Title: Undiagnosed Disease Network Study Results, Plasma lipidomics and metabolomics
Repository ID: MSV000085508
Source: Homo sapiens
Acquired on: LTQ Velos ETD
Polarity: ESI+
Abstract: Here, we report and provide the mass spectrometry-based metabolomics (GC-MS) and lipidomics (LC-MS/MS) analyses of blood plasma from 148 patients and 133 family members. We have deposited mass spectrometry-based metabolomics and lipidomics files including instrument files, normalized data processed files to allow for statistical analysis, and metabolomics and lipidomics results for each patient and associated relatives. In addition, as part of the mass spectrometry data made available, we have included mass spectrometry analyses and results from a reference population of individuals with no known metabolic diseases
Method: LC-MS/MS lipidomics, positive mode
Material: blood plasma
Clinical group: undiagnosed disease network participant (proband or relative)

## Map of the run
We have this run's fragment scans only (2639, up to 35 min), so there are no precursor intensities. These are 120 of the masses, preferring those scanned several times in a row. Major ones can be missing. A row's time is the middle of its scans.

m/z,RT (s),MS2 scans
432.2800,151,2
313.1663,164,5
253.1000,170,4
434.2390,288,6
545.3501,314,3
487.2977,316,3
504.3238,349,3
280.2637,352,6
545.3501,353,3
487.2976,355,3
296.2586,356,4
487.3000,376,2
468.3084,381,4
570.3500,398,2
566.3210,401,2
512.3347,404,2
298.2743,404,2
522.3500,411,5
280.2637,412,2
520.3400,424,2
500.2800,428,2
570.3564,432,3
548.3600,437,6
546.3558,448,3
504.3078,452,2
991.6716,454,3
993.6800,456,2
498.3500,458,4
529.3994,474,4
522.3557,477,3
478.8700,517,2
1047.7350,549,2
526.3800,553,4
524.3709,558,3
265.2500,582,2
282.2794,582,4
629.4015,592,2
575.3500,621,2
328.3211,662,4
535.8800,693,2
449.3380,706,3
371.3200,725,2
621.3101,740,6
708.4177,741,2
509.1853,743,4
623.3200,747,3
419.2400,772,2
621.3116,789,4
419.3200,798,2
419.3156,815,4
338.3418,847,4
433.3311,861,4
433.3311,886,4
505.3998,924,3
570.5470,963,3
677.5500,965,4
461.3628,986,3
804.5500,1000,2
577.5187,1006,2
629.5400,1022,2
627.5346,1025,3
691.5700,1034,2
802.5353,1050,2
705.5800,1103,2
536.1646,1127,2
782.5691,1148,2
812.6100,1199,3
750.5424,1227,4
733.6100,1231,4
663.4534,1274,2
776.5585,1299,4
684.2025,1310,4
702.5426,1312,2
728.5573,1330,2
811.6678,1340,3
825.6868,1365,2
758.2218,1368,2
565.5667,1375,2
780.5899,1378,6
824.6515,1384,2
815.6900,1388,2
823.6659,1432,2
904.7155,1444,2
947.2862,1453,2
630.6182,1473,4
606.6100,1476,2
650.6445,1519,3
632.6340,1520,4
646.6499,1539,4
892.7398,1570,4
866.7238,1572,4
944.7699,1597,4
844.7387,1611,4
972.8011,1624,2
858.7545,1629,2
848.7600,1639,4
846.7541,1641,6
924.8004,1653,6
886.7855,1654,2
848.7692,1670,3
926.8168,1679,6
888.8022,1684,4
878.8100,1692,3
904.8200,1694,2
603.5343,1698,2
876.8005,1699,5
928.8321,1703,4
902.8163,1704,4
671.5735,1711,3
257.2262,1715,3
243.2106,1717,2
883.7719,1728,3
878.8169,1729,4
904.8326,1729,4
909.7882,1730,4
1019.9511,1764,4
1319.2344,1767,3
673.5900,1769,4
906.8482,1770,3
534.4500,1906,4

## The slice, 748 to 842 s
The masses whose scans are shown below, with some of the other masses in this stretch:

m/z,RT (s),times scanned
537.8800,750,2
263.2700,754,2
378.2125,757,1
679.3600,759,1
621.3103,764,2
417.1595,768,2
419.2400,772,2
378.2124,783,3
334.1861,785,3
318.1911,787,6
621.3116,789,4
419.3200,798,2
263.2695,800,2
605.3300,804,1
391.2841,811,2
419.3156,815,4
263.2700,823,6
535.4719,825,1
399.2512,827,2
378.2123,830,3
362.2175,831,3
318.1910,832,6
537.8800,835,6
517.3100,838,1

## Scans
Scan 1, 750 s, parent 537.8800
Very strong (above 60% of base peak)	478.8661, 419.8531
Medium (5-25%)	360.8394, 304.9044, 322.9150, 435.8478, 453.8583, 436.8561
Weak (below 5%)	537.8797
Reads as inorganic or metal-containing ion. (p = 0.80)

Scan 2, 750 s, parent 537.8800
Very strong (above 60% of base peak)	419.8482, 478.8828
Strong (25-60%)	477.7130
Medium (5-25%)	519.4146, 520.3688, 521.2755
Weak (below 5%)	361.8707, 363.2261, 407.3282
Reads as inorganic or metal-containing ion. This scan alone may not settle the call. (p = 0.78)

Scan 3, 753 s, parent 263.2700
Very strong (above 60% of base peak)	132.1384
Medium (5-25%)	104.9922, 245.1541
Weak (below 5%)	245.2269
Best ion formula, uncertain: C14H35N2O2+. (p = 0.74).
Peak assignments: m/z 132.1384 C7H18NO+

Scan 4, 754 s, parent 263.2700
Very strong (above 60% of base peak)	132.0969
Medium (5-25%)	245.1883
Best ion formula, uncertain: C14H35N2O2+. This scan alone may not settle the call. Some main peaks are unassigned, so the spectrum may be mixed.

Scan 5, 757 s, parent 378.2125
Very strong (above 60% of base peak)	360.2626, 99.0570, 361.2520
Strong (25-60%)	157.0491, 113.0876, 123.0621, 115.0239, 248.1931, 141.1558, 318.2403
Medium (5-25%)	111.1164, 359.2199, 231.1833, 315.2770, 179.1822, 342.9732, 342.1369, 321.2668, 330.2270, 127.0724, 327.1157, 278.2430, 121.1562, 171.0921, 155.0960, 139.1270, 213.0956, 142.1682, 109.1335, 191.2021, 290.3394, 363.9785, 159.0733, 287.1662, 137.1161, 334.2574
Best ion formula, uncertain: C17H32NO8+. This scan alone may not settle the call.

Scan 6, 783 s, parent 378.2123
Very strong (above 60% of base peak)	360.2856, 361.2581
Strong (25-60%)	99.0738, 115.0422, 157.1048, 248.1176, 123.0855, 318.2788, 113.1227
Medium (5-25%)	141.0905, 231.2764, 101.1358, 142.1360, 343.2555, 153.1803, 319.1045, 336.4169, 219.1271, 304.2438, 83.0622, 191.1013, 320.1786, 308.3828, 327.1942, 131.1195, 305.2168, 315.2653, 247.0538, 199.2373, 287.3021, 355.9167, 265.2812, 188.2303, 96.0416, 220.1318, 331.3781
Best ion formula, uncertain: C17H32NO8+. This scan alone may not settle the call.

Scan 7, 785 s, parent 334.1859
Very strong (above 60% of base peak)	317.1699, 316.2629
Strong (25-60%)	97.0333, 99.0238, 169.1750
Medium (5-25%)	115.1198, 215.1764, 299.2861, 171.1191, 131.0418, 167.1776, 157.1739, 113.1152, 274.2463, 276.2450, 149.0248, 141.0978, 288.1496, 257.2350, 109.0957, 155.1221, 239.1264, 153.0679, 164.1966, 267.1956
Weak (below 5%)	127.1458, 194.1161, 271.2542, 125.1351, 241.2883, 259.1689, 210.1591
Ion formula C15H28NO7+; adduct and structure open. This scan alone may not settle the call.

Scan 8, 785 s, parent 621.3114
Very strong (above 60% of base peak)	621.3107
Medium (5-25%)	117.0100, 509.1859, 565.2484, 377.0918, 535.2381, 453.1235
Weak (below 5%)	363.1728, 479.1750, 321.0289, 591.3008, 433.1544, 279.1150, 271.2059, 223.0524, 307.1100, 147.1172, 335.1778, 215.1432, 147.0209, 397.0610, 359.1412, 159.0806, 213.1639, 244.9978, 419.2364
Tentatively CC(C)(C)c1ccc(OP2OCC3(CO2)COP(=O)(Oc2ccc(C(C)(C)C)cc2C(C)(C)C)OC3)c(C(C)(C)C)c1 (C33H50O7P2, [M+H]+). (p = 0.55).
Peak assignments: m/z 147.0209 C5H8O3P+; m/z 147.1172 C11H15+; m/z 215.1432 C15H19O+; m/z 223.0524 C11H12O3P+; m/z 271.2059 C19H27O+; m/z 279.1150 C15H20O3P+; m/z 307.1100 C16H20O4P+; m/z 321.0289 C11H15O7P2+; m/z 335.1778 C19H28O3P+; m/z 359.1412 C20H24O4P+; m/z 363.1728 C20H28O4P+; m/z 377.0918 C15H23O7P2+; m/z 397.0610 C17H19O7P2+; m/z 433.1544 C19H31O7P2+; m/z 453.1235 C21H27O7P2+; m/z 479.1750 C24H33O6P2+; m/z 509.1859 C25H35O7P2+; m/z 535.2381 C28H41O6P2+; m/z 565.2484 C29H43O7P2+; m/z 591.3008 C32H49O6P2+; m/z 621.3107 C33H51O7P2+ (precursor)
Possible structures for C33H50O7P2 [M+H]+ (probability): CC(C)(C)c1ccc(OP2OCC3(CO2)COP(=O)(Oc2ccc(C(C)(C)C)cc2C(C)(C)C)OC3)c(C(C)(C)C)c1 (55%); none of these (45%)

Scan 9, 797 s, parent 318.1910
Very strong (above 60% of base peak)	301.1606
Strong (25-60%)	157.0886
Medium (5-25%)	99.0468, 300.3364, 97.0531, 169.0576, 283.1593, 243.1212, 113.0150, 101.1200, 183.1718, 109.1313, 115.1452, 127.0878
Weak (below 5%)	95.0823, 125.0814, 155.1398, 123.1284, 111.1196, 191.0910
Ion formula C15H28NO6+; adduct and structure open. This scan alone may not settle the call.

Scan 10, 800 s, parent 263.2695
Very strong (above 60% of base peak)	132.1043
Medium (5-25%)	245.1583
Best ion formula, uncertain: C14H35N2O2+. This scan alone may not settle the call. Some main peaks are unassigned, so the spectrum may be mixed.

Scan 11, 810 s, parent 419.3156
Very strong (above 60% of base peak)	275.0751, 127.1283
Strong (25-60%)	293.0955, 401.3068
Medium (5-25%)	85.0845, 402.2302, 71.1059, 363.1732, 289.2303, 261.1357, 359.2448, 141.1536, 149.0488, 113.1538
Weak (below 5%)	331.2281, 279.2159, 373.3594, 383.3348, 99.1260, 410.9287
Best ion formula, uncertain: C26H43O4+. Some main peaks are unassigned, so the spectrum may be mixed.

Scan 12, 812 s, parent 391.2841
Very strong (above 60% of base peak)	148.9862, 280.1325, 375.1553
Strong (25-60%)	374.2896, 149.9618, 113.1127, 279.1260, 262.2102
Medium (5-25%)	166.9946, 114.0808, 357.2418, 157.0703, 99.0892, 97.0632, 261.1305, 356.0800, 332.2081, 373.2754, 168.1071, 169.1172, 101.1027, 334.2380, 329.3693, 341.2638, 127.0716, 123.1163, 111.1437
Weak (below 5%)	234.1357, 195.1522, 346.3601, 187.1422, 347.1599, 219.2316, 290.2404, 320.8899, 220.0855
Best ion formula, uncertain: C24H39O4+. Some main peaks are unassigned, so the spectrum may be mixed.

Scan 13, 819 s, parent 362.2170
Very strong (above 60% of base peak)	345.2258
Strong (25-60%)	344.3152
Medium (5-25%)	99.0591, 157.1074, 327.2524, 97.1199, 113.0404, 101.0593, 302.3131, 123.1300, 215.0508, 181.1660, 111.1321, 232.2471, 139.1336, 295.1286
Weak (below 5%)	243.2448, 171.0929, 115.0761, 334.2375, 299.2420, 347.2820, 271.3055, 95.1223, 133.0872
Ion formula C17H32NO7+; adduct and structure open. This scan alone may not settle the call.

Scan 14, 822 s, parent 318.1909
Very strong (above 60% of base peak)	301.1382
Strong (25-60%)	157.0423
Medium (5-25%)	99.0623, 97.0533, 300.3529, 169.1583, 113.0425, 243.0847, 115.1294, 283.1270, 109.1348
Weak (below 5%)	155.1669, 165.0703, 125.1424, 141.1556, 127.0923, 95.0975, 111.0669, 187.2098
Ion formula C15H28NO6+; adduct and structure open. This scan alone may not settle the call. Some main peaks are unassigned, so the spectrum may be mixed.

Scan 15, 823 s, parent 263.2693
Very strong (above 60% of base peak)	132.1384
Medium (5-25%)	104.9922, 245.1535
Best ion formula, uncertain: C14H35N2O2+. (p = 0.74).
Peak assignments: m/z 132.1384 C7H18NO+

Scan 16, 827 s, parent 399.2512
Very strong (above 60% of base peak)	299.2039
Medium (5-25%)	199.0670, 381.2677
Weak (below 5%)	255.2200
Ion formula C18H40O7P+; adduct and structure open. This scan alone may not settle the call.

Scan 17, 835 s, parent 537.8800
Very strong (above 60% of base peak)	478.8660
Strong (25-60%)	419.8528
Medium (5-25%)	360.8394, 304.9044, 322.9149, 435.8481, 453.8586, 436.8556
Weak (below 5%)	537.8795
Reads as inorganic or metal-containing ion. (p = 0.80)

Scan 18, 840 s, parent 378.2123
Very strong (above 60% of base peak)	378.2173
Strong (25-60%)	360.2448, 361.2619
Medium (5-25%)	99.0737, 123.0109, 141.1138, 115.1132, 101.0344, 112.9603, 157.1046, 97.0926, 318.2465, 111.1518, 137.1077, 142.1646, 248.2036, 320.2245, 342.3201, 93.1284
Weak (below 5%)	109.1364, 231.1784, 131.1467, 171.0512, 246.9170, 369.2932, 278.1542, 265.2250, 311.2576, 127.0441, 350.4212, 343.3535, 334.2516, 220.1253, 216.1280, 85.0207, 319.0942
Small ions: 141.1138 C6H13N4+, 137.1077 C8H13N2+, 101.0344 C3H5N2O2+. No confident formula. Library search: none.

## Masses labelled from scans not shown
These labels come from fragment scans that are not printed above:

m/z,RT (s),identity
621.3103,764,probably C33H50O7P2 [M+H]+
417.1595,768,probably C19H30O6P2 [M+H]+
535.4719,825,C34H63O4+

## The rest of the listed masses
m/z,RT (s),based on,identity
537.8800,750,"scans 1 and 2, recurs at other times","probably an inorganic or metal-containing ion (perhaps background, or a peak's tail)"
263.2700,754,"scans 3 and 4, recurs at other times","tentatively C14H35N2O2+ (perhaps background, or a peak's tail)"
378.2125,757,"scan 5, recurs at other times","tentatively C17H32NO8+ (perhaps background, or a peak's tail)"
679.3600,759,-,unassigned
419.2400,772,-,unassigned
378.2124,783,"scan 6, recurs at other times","tentatively C17H32NO8+ (perhaps background, or a peak's tail)"
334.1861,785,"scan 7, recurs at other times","probably C15H28NO7+ (perhaps background, or a peak's tail)"
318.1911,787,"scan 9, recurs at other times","probably C15H28NO6+ (perhaps background, or a peak's tail)"
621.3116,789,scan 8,"tentatively CC(C)(C)c1ccc(OP2OCC3(CO2)COP(=O)(Oc2ccc(C(C)(C)C)cc2C(C)(C)C)OC3)c(C(C)(C)C)c1, C33H50O7P2 [M+H]+, usually a lab contaminant"
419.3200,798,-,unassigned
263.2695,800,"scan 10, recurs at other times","tentatively C14H35N2O2+ (the spectrum may be mixed) (perhaps background, or a peak's tail)"
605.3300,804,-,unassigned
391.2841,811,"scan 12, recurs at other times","tentatively C24H39O4+ (the spectrum may be mixed) (perhaps background, or a peak's tail)"
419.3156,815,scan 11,tentatively C26H43O4+ (the spectrum may be mixed)
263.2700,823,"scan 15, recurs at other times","tentatively C14H35N2O2+ (perhaps background, or a peak's tail)"
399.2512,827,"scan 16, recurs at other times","probably C18H40O7P+ (perhaps background, or a peak's tail)"
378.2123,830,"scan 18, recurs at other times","unassigned (perhaps background, or a peak's tail)"
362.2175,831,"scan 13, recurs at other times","probably C17H32NO7+ (perhaps background, or a peak's tail)"
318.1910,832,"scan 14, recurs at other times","probably C15H28NO6+ (the spectrum may be mixed) (perhaps background, or a peak's tail)"
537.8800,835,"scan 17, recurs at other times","probably an inorganic or metal-containing ion (perhaps background, or a peak's tail)"
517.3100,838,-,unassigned